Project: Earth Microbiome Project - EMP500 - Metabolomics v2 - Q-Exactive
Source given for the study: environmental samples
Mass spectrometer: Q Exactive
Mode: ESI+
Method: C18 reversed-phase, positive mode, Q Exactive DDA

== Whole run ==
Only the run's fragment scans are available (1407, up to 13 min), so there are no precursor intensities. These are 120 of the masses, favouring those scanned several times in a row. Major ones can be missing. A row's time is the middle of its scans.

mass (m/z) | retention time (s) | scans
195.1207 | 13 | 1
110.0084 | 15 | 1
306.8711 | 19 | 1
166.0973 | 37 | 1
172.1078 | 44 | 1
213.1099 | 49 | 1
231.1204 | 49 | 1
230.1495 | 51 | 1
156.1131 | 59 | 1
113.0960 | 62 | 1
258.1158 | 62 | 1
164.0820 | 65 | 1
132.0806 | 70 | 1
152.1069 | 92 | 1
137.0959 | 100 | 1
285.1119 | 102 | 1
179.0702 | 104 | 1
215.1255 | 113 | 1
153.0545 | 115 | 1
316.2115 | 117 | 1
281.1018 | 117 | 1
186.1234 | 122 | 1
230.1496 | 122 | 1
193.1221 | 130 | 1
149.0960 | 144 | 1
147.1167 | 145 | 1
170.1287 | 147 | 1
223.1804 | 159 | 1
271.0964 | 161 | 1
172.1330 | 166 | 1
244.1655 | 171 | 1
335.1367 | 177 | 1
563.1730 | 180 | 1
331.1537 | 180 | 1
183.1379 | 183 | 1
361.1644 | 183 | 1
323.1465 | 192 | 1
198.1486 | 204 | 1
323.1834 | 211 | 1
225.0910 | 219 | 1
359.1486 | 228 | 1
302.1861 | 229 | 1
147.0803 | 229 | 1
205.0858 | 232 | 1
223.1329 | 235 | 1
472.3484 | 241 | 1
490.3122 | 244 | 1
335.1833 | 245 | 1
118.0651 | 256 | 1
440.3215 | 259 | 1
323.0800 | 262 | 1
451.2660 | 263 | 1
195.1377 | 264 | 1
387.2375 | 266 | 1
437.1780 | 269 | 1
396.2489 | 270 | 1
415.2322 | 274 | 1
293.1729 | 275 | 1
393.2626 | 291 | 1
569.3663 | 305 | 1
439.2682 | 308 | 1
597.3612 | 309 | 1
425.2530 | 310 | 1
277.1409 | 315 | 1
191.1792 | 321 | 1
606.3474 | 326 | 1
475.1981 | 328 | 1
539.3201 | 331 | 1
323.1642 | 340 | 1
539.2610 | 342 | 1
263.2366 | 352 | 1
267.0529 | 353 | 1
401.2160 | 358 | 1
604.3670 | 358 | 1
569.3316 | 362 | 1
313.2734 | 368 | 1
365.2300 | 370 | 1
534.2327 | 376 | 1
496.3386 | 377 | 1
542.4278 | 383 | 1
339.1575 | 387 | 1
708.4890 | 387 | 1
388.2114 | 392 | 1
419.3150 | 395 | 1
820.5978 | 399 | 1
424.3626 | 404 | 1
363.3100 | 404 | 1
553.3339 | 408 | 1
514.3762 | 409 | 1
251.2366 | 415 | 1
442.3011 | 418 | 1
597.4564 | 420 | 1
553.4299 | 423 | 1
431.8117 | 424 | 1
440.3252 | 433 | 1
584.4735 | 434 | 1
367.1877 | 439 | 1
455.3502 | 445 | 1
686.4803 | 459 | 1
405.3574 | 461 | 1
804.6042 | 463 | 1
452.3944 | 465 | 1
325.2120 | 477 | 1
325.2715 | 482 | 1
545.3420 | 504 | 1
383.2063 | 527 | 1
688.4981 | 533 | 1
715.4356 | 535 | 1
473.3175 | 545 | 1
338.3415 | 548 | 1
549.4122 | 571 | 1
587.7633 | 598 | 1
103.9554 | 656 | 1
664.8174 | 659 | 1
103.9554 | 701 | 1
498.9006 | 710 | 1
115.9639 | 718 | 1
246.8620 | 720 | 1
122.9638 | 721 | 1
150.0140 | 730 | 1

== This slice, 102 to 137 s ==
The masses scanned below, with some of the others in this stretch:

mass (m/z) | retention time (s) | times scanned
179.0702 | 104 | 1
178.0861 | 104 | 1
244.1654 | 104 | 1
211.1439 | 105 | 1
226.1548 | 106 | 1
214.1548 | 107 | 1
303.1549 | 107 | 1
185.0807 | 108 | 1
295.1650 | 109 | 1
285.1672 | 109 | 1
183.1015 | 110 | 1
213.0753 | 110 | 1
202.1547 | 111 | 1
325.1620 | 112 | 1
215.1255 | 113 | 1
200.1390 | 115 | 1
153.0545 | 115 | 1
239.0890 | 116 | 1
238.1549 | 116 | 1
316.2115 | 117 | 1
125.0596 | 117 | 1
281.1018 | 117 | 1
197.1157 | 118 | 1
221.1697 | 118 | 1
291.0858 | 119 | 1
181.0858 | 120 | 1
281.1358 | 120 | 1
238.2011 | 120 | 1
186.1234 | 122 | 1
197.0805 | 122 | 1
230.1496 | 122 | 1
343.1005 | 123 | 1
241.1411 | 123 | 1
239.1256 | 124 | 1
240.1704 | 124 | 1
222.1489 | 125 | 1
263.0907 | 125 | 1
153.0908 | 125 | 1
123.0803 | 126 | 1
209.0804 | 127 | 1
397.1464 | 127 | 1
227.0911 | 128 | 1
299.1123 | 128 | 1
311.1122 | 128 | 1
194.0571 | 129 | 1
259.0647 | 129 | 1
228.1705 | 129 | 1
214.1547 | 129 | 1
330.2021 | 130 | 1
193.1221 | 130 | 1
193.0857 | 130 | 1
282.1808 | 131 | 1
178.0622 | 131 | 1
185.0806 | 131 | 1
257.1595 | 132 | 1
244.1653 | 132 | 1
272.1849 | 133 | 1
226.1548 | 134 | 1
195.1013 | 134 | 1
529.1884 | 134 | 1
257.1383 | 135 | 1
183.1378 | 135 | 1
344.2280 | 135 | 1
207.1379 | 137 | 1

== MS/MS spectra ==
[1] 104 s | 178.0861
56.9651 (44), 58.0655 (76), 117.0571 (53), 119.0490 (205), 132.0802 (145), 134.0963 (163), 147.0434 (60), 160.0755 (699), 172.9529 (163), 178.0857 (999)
The ion is C10H12NO2+.
Annotated peaks:
- 58.0655: C3H8N+ (C7H4O2 lost)
- 119.0490: C8H7O+ (C2H5NO lost)
- 132.0802: C9H10N+ (CH2O2 lost)
- 134.0963: C9H12N+ (CO2 lost)
- 147.0434: C9H7O2+ (CH5N lost)
- 160.0755: C10H10NO+ (H2O lost)
- 178.0857: precursor

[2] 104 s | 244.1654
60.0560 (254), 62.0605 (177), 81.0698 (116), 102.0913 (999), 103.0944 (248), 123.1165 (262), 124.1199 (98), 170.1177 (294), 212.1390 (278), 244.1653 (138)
Best ion formula, uncertain: C11H22N3O3+.
Annotated peaks:
- 62.0605: C2H8NO+ (C9H14N2O2 lost)
- 81.0698: C6H9+ (C5H13N3O3 lost)
- 102.0913: C5H12NO+ (C6H10N2O2 lost)
- 123.1165: C9H15+ (C2H7N3O3 lost)
- 170.1177: C9H16NO2+ (C2H6N2O lost)
- 212.1390: C10H18N3O2+ (CH4O lost)
- 244.1653: precursor

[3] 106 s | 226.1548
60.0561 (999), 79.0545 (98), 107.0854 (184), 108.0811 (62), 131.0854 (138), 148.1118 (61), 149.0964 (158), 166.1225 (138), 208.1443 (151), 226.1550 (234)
C11H20N3O2+; most likely C11H19N3O2 as [M+H]+. No structure assigned.
Annotated peaks:
- 79.0545: C6H7+ (C5H13N3O2 lost)
- 107.0854: C8H11+ (C3H9N3O2 lost)
- 108.0811: C7H10N+ (C4H10N2O2 lost)
- 131.0854: C10H11+
- 148.1118: C10H14N+ (CH6N2O2 lost)
- 149.0964: C10H13O+ (CH7N3O lost)
- 166.1225: C10H16NO+ (CH4N2O lost)
- 208.1443: C11H18N3O+ (H2O lost)
- 226.1550: precursor

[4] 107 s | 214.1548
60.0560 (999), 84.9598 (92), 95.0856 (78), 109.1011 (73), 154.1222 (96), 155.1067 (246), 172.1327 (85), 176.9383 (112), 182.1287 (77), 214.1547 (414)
The ion is C10H20N3O2+.
Annotated peaks:
- 95.0856: C7H11+ (C3H9N3O2 lost)
- 109.1011: C8H13+ (C2H7N3O2 lost)
- 154.1222: C9H16NO+ (CH4N2O lost)
- 155.1067: C9H15O2+ (CH5N3 lost)
- 172.1327: C9H18NO2+ (CH2N2 lost)
- 182.1287: C9H16N3O+ (CH4O lost)
- 214.1547: precursor

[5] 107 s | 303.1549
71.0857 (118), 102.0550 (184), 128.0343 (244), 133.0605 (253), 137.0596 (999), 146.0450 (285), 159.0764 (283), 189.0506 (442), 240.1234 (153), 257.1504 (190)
The ion is C13H23N2O6+. Class: Carboxylic acids and derivatives.
Annotated peaks:
- 71.0857: C5H11+
- 102.0550: C4H8NO2+
- 128.0343: C5H6NO3+ (C8H17NO3 lost)
- 133.0605: C4H9N2O3+ (C9H14O3 lost)
- 137.0596: C8H9O2+ (C5H14N2O4 lost)
- 146.0450: C5H8NO4+ (C8H15NO2 lost)
- 159.0764: C6H11N2O3+ (C7H12O3 lost)
- 189.0506: C6H9N2O5+ (C7H14O lost)
- 240.1234: C12H18NO4+ (CH5NO2 lost)
- 257.1504: C12H21N2O4+ (CH2O2 lost)

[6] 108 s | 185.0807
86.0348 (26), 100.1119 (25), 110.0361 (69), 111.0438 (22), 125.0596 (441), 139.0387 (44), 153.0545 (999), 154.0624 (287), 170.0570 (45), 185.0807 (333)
Neutral formula C9H12O4 ([M+H]+); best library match 3,4,5-Trimethoxyphenol, SMILES COc1cc(O)cc(OC)c1OC. Class: Benzenoids / Phenols.
Annotated peaks:
- 111.0438: C6H7O2+ (C3H6O2 lost)
- 125.0596: C7H9O2+ (C2H4O2 lost)
- 139.0387: C7H7O3+ (C2H6O lost)
- 153.0545: C8H9O3+ (CH4O lost)
- 154.0624: C8H10O3+•
- 185.0807: precursor

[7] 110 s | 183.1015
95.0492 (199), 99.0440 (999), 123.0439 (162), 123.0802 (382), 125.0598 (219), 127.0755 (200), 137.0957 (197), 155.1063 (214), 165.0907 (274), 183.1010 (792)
The ion is C10H15O3+.
Annotated peaks:
- 95.0492: C6H7O+ (C4H8O2 lost)
- 99.0440: C5H7O2+ (C5H8O lost)
- 123.0439: C7H7O2+ (C3H8O lost)
- 123.0802: C8H11O+ (C2H4O2 lost)
- 125.0598: C7H9O2+ (C3H6O lost)
- 127.0755: C7H11O2+ (C3H4O lost)
- 137.0957: C9H13O+ (CH2O2 lost)
- 155.1063: C9H15O2+ (CO lost)
- 165.0907: C10H13O2+ (H2O lost)
- 183.1010: precursor

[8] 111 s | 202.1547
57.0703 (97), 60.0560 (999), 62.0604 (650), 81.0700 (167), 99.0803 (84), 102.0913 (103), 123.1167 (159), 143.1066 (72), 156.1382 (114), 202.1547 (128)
The ion is C9H20N3O2+.
Annotated peaks:
- 57.0703: C4H9+ (C5H11N3O2 lost)
- 62.0604: C2H8NO+ (C7H12N2O lost)
- 81.0700: C6H9+ (C3H11N3O2 lost)
- 99.0803: C6H11O+ (C3H9N3O lost)
- 102.0913: C5H12NO+ (C4H8N2O lost)
- 143.1066: C8H15O2+ (CH5N3 lost)
- 202.1547: precursor

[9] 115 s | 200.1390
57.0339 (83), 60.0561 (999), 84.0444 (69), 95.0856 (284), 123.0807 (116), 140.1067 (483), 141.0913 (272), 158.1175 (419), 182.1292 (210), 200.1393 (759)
The ion is C9H18N3O2+.
Annotated peaks:
- 57.0339: C3H5O+ (C6H13N3O lost)
- 84.0444: C4H6NO+ (C5H12N2O lost)
- 95.0856: C7H11+ (C2H7N3O2 lost)
- 123.0807: C8H11O+ (CH7N3O lost)
- 140.1067: C8H14NO+ (CH4N2O lost)
- 141.0913: C8H13O2+ (CH5N3 lost)
- 158.1175: C8H16NO2+ (CH2N2 lost)
- 182.1292: C9H16N3O+ (H2O lost)
- 200.1393: precursor

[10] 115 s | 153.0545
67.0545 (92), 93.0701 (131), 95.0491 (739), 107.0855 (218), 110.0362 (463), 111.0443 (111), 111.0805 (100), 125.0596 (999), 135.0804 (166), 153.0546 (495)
The ion is C8H9O3+.
Annotated peaks:
- 67.0545: C5H7+ (C3H2O3 lost)
- 95.0491: C6H7O+ (C2H2O2 lost)
- 110.0362: C6H6O2+•
- 111.0443: C6H7O2+ (C2H2O lost)
- 125.0596: C7H9O2+ (CO lost)
- 153.0546: precursor

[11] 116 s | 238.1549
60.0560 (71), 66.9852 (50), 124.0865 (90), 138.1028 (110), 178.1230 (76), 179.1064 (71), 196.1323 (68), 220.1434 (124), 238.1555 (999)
The ion is C12H20N3O2+.
Annotated peaks:
- 124.0865: C6H10N3+ (C6H10O2 lost)
- 138.1028: C7H12N3+ (C5H8O2 lost)
- 178.1230: C11H16NO+ (CH4N2O lost)
- 179.1064: C11H15O2+ (CH5N3 lost)
- 196.1323: C11H18NO2+ (CH2N2 lost)
- 220.1434: C12H18N3O+ (H2O lost)
- 238.1555: precursor

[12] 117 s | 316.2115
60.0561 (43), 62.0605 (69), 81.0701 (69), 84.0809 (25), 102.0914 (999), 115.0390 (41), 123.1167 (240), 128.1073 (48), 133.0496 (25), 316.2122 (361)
C16H30NO5+; most likely C16H29NO5 as [M+H]+. No structure assigned. Class: Fatty Acyls.
Annotated peaks:
- 62.0605: C2H8NO+
- 81.0701: C6H9+
- 102.0914: C5H12NO+
- 115.0390: C5H7O3+
- 123.1167: C9H15+ (C7H15NO5 lost)
- 128.1073: C7H14NO+ (C9H16O4 lost)
- 316.2122: precursor
Structure candidates for C16H29NO5 [M+H]+, most likely first:
- COC(=O)CCC(=O)OCCN1C(C)(C)CC(O)CC1(C)C, p=11%
- CC1(C)CC(OC(=O)CCCC(=O)O)CC(C)(C)N1CCO (in silico), p=3%
- COC(=O)CCC(=O)OC1CC(C)(C)N(CCO)C(C)(C)C1 (in silico), p=3%
- something else, p=83%

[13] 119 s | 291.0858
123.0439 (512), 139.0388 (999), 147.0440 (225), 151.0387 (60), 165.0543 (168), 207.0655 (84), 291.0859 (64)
Neutral formula C15H14O6 ([M+H]+); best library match epicatechin, SMILES c1c(C2Oc3cc(O)cc(O)c3CC2O)ccc(O)c1O. The isomer 3`,4,4`,5,7-Pentahydroxyflavan (Oc1cc(O)c2c(c1)OC(c1ccc(O)c(O)c1)CC2O) fits about as well. Compound class: Phenylpropanoids and polyketides / Flavonoids.
Annotated peaks:
- 123.0439: C7H7O2+ (C8H8O4 lost)
- 139.0388: C7H7O3+ (C8H8O3 lost)
- 147.0440: C9H7O2+ (C6H8O4 lost)
- 151.0387: C8H7O3+ (C7H8O3 lost)
- 165.0543: C9H9O3+ (C6H6O3 lost)
- 207.0655: C11H11O4+ (C4H4O2 lost)
- 291.0859: precursor

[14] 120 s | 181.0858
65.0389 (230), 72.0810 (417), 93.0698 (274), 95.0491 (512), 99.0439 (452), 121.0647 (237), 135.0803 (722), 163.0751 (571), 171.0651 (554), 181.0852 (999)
The ion is C10H13O3+.
Annotated peaks:
- 65.0389: C5H5+ (C5H8O3 lost)
- 93.0698: C7H9+ (C3H4O3 lost)
- 95.0491: C6H7O+ (C4H6O2 lost)
- 99.0439: C5H7O2+ (C5H6O lost)
- 121.0647: C8H9O+ (C2H4O2 lost)
- 135.0803: C9H11O+ (CH2O2 lost)
- 163.0751: C10H11O2+ (H2O lost)
- 181.0852: precursor

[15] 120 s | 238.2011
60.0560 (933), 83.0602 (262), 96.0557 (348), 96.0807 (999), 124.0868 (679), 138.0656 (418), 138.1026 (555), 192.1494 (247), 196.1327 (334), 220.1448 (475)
By mass alone: 138.1026 C7H12N3+, 124.0868 C6H10N3+, 96.0557 C4H6N3+, 83.0602 C4H7N2+.

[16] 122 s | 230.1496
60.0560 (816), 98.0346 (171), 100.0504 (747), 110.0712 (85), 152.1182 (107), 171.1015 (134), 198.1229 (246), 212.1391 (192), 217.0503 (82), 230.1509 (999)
The ion is C10H20N3O3+.
Annotated peaks:
- 98.0346: C3H4N3O+ (C7H16O2 lost)
- 100.0504: C3H6N3O+ (C7H14O2 lost)
- 110.0712: C5H8N3+ (C5H12O3 lost)
- 152.1182: C8H14N3+ (C2H6O3 lost)
- 171.1015: C9H15O3+ (CH5N3 lost)
- 198.1229: C9H16N3O2+ (CH4O lost)
- 212.1391: C10H18N3O2+ (H2O lost)
- 230.1509: precursor

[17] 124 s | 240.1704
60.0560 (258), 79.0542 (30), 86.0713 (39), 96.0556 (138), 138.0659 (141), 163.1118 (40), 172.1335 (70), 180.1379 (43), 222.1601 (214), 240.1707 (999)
C12H22N3O2+; most likely C12H21N3O2 as [M+H]+. No structure assigned.
Annotated peaks:
- 79.0542: C6H7+ (C6H15N3O2 lost)
- 86.0713: C3H8N3+ (C9H14O2 lost)
- 96.0556: C4H6N3+ (C8H16O2 lost)
- 138.0659: C6H8N3O+ (C6H14O lost)
- 163.1118: C11H15O+ (CH7N3O lost)
- 172.1335: C9H18NO2+ (C3H4N2 lost)
- 180.1379: C11H18NO+ (CH4N2O lost)
- 222.1601: C12H20N3O+ (H2O lost)
- 240.1707: precursor
Structure candidates for C12H21N3O2 [M+H]+, most likely first:
- CCCn1cnc(CC(CCCN)C(=O)O)c1, p=36%
- CC(C)C=CCCC(C(=O)O)C1CN=C(N)N1, p=9%
- something else, p=55%

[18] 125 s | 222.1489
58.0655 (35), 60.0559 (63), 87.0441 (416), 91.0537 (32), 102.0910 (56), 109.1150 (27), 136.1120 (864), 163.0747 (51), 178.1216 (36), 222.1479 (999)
The ion is C13H20NO2+.
Annotated peaks:
- 58.0655: C3H8N+ (C10H12O2 lost)
- 87.0441: C4H7O2+ (C9H13N lost)
- 102.0910: C5H12NO+ (C8H8O lost)
- 136.1120: C9H14N+ (C4H6O2 lost)
- 163.0747: C10H11O2+ (C3H9N lost)
- 178.1216: C11H16NO+ (C2H4O lost)
- 222.1479: precursor

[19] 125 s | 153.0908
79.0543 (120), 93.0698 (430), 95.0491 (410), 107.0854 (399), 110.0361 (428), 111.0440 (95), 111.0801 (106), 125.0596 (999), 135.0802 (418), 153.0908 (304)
The ion is C9H13O2+.
Annotated peaks:
- 79.0543: C6H7+ (C3H6O2 lost)
- 93.0698: C7H9+ (C2H4O2 lost)
- 95.0491: C6H7O+ (C3H6O lost)
- 107.0854: C8H11+ (CH2O2 lost)
- 110.0361: C6H6O2+•
- 111.0440: C6H7O2+ (C3H6 lost)
- 111.0801: C7H11O+ (C2H2O lost)
- 125.0596: C7H9O2+ (C2H4 lost)
- 135.0802: C9H11O+ (H2O lost)
- 153.0908: precursor
Structure candidates for C9H12O2 [M+H]+, most likely first:
- 4-(5-methyl-2-furanyl)-2-butanone, CC(=O)CCc1ccc(C)o1, p=9%
- 4-(2'-furyl-5'-methyl)-butan-2-one, CC(=O)CCCc1ccco1, p=6%
- something else, p=85%

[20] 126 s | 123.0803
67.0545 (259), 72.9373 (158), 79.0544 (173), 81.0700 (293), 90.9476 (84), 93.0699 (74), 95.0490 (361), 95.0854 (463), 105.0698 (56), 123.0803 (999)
The ion is C8H11O+.
Annotated peaks:
- 67.0545: C5H7+ (C3H4O lost)
- 79.0544: C6H7+ (C2H4O lost)
- 81.0700: C6H9+ (C2H2O lost)
- 93.0699: C7H9+ (CH2O lost)
- 95.0490: C6H7O+ (C2H4 lost)
- 95.0854: C7H11+ (CO lost)
- 105.0698: C8H9+ (H2O lost)
- 123.0803: precursor

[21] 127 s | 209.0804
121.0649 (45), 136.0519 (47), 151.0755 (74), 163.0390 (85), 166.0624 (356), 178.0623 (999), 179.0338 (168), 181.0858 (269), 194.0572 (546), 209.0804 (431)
The ion is C11H13O4+.
Annotated peaks:
- 121.0649: C8H9O+ (C3H4O3 lost)
- 151.0755: C9H11O2+ (C2H2O2 lost)
- 163.0390: C9H7O3+ (C2H6O lost)
- 166.0624: C9H10O3+•
- 178.0623: C10H10O3+•
- 179.0338: C9H7O4+ (C2H6 lost)
- 181.0858: C10H13O3+ (CO lost)
- 194.0572: C10H10O4+•
- 209.0804: precursor

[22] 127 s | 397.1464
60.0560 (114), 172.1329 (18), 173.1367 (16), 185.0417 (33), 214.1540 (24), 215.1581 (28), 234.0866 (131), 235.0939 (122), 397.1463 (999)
C17H26NaO9+; most likely C17H26O9 as [M+Na]+. No structure assigned.
Annotated peaks:
- 185.0417: C6H10NaO5+
- 234.0866: C11H15NaO4+•
- 235.0939: C11H16NaO4+ (C6H10O5 lost)
- 397.1463: precursor
Structure candidates for C17H26O9 [M+Na]+, most likely first:
- Dihydrosyringin, COc1cc(CCCO)cc(OC)c1OC1OC(CO)C(O)C(O)C1O, p=10%
- something else, p=90%

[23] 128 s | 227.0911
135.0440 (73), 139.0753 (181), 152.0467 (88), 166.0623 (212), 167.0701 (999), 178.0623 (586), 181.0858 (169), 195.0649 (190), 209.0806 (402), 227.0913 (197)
C11H15O5+; most likely C11H14O5 as [M+H]+. No structure assigned.
Annotated peaks:
- 135.0440: C8H7O2+ (C3H8O3 lost)
- 139.0753: C8H11O2+ (C3H4O3 lost)
- 166.0623: C9H10O3+•
- 167.0701: C9H11O3+ (C2H4O2 lost)
- 178.0623: C10H10O3+•
- 181.0858: C10H13O3+ (CH2O2 lost)
- 195.0649: C10H11O4+ (CH4O lost)
- 209.0806: C11H13O4+ (H2O lost)
- 227.0913: precursor

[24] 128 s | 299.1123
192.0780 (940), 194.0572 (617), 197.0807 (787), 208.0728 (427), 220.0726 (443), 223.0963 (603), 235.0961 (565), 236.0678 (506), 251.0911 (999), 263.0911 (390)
The ion is C14H19O7+.
Annotated peaks:
- 192.0780: C11H12O3+•
- 194.0572: C10H10O4+•
- 197.0807: C10H13O4+ (C4H6O3 lost)
- 208.0728: C11H12O4+•
- 220.0726: C12H12O4+•
- 223.0963: C12H15O4+ (C2H4O3 lost)
- 235.0961: C13H15O4+ (CH2O2 + H2O lost)
- 236.0678: C12H12O5+•
- 251.0911: C13H15O5+ (CH4O2 lost)
- 263.0911: C14H15O5+ (2 H2O lost)

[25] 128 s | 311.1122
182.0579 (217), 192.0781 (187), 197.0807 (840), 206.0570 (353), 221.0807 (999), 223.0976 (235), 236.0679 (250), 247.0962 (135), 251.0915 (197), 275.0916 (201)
The ion is C15H19O7+.
Annotated peaks:
- 182.0579: C9H10O4+•
- 192.0781: C11H12O3+•
- 197.0807: C10H13O4+ (C5H6O3 lost)
- 206.0570: C11H10O4+•
- 221.0807: C12H13O4+ (C3H6O3 lost)
- 236.0679: C12H12O5+•
- 247.0962: C14H15O4+ (CH2O2 + H2O lost)
- 251.0915: C13H15O5+ (C2H4O2 lost)
- 275.0916: C15H15O5+ (2 H2O lost)

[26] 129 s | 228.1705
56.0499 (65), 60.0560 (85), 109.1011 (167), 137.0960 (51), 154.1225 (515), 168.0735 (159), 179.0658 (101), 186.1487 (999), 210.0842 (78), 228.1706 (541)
The ion is C11H22N3O2+.
Annotated peaks:
- 56.0499: C3H6N+ (C8H16N2O2 lost)
- 109.1011: C8H13+ (C3H9N3O2 lost)
- 137.0960: C9H13O+ (C2H9N3O lost)
- 154.1225: C9H16NO+ (C2H6N2O lost)
- 186.1487: C10H20NO2+ (CH2N2 lost)
- 228.1706: precursor

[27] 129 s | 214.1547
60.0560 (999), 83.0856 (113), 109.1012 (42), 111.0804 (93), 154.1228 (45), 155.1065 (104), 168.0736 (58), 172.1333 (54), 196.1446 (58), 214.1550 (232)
The ion is C10H20N3O2+.
Annotated peaks:
- 83.0856: C6H11+ (C4H9N3O2 lost)
- 109.1012: C8H13+ (C2H7N3O2 lost)
- 111.0804: C7H11O+ (C3H9N3O lost)
- 154.1228: C9H16NO+ (CH4N2O lost)
- 155.1065: C9H15O2+ (CH5N3 lost)
- 172.1333: C9H18NO2+ (CH2N2 lost)
- 196.1446: C10H18N3O+ (H2O lost)
- 214.1550: precursor

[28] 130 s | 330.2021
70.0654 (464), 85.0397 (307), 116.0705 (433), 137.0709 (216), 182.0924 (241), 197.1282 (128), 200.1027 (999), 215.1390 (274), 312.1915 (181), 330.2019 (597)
The ion is C15H28N3O5+. Class: Carboxylic acids and derivatives.
Annotated peaks:
- 70.0654: C4H8N+
- 85.0397: C3H5N2O+
- 116.0705: C5H10NO2+
- 137.0709: C7H9N2O+ (C8H19NO4 lost)
- 182.0924: C8H12N3O2+ (C7H16O3 lost)
- 197.1282: C10H17N2O2+ (C5H11NO3 lost)
- 200.1027: C8H14N3O3+ (C7H14O2 lost)
- 215.1390: C10H19N2O3+ (C5H9NO2 lost)
- 312.1915: C15H26N3O4+ (H2O lost)
- 330.2019: precursor

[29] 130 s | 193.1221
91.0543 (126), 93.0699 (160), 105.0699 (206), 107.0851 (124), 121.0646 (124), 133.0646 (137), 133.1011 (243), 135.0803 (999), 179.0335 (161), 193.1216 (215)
The ion is C12H17O2+.
Annotated peaks:
- 91.0543: C7H7+ (C5H10O2 lost)
- 93.0699: C7H9+ (C5H8O2 lost)
- 105.0699: C8H9+ (C4H8O2 lost)
- 107.0851: C8H11+ (C4H6O2 lost)
- 121.0646: C8H9O+ (C4H8O lost)
- 133.0646: C9H9O+ (C3H8O lost)
- 133.1011: C10H13+ (C2H4O2 lost)
- 135.0803: C9H11O+ (C3H6O lost)
- 193.1216: precursor

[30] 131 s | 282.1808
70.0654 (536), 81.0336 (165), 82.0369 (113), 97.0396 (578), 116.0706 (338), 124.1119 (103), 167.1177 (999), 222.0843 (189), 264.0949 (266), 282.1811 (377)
Best ion formula, uncertain: C14H24N3O3+.
Annotated peaks:
- 70.0654: C4H8N+
- 81.0336: C5H5O+
- 97.0396: C4H5N2O+ (C10H19NO2 lost)
- 116.0706: C5H10NO2+ (C9H14N2O lost)
- 124.1119: C8H14N+ (C6H10N2O3 lost)
- 167.1177: C9H15N2O+ (C5H9NO2 lost)
- 282.1811: precursor

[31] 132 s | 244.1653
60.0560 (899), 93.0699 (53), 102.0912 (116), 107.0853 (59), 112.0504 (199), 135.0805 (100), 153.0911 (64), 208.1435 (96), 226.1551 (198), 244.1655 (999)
Best ion formula, uncertain: C11H22N3O3+.
Annotated peaks:
- 93.0699: C7H9+ (C4H13N3O3 lost)
- 102.0912: C5H12NO+ (C6H10N2O2 lost)
- 107.0853: C8H11+ (C3H11N3O3 lost)
- 112.0504: C4H6N3O+ (C7H16O2 lost)
- 135.0805: C9H11O+
- 153.0911: C9H13O2+ (C2H9N3O lost)
- 208.1435: C11H18N3O+ (2 H2O lost)
- 226.1551: C11H20N3O2+ (H2O lost)
- 244.1655: precursor

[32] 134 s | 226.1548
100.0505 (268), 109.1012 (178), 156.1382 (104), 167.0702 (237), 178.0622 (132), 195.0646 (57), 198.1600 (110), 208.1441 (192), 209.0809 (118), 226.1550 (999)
Best ion formula, uncertain: C11H20N3O2+. Another ion of the same compound would help confirm this.
Annotated peaks:
- 100.0505: C3H6N3O+ (C8H14O lost)
- 109.1012: C8H13+ (C3H7N3O2 lost)
- 156.1382: C9H18NO+ (C2H2N2O lost)
- 198.1600: C10H20N3O+ (CO lost)
- 208.1441: C11H18N3O+ (H2O lost)
- 226.1550: precursor

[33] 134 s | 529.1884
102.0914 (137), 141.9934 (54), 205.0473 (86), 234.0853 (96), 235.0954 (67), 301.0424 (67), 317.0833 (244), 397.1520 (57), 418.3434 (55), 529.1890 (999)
The ion is C22H34NaO13+.
Annotated peaks:
- 205.0473: C9H10NaO4+
- 234.0853: C11H15NaO4+•
- 235.0954: C13H15O4+
- 317.0833: C11H18NaO9+
- 529.1890: precursor

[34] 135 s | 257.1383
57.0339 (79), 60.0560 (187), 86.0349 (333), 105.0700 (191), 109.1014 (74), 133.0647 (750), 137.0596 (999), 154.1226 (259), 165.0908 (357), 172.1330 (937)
C13H21O5+; most likely C13H20O5 as [M+H]+. No structure assigned.
Annotated peaks:
- 57.0339: C3H5O+
- 105.0700: C8H9+ (C5H12O5 lost)
- 109.1014: C8H13+ (C5H8O5 lost)
- 133.0647: C9H9O+
- 137.0596: C8H9O2+ (C5H12O3 lost)
- 165.0908: C10H13O2+ (C3H8O3 lost)
Structure candidates for C13H20O5 [M+H]+, most likely first:
- 2-[4-(3-Hydroxypropyl)-2-methoxyphenoxy]-1,3-propanediol, COc1cc(CCCO)ccc1OC(CO)CO, p=49%
- something else, p=51%

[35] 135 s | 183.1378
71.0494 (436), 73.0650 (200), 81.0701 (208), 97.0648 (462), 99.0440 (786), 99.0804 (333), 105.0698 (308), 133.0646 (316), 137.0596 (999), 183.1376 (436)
The ion is C11H19O2+.
Annotated peaks:
- 71.0494: C4H7O+ (C7H12O lost)
- 73.0650: C4H9O+ (C7H10O lost)
- 81.0701: C6H9+ (C5H10O2 lost)
- 97.0648: C6H9O+ (C5H10O lost)
- 99.0440: C5H7O2+ (C6H12 lost)
- 99.0804: C6H11O+ (C5H8O lost)
- 105.0698: C8H9+
- 183.1376: precursor

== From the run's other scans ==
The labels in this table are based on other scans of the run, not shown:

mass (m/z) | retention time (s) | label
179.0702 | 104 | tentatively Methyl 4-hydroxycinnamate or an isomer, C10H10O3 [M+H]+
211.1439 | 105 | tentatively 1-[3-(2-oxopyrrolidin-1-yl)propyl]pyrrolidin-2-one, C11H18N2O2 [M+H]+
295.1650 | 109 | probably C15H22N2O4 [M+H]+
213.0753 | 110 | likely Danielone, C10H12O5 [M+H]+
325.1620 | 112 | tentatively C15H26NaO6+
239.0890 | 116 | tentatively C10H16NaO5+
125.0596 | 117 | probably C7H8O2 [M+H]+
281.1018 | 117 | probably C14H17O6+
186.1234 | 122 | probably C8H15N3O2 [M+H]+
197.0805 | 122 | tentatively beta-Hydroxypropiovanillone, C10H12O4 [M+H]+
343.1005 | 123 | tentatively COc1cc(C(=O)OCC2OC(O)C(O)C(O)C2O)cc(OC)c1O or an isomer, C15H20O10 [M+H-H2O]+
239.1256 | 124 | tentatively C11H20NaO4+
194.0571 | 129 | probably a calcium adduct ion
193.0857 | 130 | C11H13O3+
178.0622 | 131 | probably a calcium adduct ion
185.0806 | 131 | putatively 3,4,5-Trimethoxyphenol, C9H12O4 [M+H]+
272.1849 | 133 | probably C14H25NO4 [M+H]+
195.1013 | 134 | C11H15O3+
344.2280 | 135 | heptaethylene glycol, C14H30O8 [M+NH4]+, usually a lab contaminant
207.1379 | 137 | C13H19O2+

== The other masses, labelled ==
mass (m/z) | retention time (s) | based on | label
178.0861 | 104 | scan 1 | C10H12NO2+
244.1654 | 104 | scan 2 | tentatively C11H22N3O3+
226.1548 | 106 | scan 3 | probably C11H19N3O2 [M+H]+
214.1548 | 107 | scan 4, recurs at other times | C10H20N3O2+ (perhaps background, or a peak's tail)
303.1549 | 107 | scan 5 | C13H23N2O6+
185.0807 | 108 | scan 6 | putatively 3,4,5-Trimethoxyphenol, C9H12O4 [M+H]+
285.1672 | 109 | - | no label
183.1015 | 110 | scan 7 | C10H15O3+
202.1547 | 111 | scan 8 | C9H20N3O2+
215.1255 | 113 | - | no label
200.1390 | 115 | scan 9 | C9H18N3O2+
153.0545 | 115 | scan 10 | C8H9O3+
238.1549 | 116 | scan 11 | C12H20N3O2+
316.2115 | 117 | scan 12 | probably C16H29NO5 [M+H]+
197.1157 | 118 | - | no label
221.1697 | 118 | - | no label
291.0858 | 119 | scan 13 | putatively epicatechin or an isomer, C15H14O6 [M+H]+
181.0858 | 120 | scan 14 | C10H13O3+
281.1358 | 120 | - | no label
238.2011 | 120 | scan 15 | no label
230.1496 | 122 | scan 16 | C10H20N3O3+
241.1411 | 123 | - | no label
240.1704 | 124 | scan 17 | probably C12H21N3O2 [M+H]+
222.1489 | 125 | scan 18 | C13H20NO2+
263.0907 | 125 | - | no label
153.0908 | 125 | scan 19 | C9H13O2+
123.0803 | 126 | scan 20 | C8H11O+
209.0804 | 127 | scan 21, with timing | probably [M+H-H2O]+ of the molecule that gives 227.0911 (C11H14O5)
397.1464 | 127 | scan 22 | probably C17H26O9 [M+Na]+
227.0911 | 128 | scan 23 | probably C11H14O5 [M+H]+
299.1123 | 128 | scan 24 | C14H19O7+
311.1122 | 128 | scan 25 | C15H19O7+
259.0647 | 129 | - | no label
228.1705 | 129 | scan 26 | C11H22N3O2+
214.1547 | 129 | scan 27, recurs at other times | C10H20N3O2+ (perhaps background, or a peak's tail)
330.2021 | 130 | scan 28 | C15H28N3O5+
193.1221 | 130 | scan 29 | C12H17O2+
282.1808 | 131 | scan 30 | tentatively C14H24N3O3+
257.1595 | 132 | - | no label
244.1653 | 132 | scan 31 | tentatively C11H22N3O3+
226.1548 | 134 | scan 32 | tentatively C11H20N3O2+
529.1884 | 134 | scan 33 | C22H34NaO13+
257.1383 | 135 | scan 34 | probably C13H20O5 [M+H]+
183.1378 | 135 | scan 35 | C11H19O2+

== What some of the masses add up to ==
- At 128 s, 2 masses probably come from one molecule, C11H14O5: 227.0911 [M+H]+ and 209.0804 [M+H-H2O]+.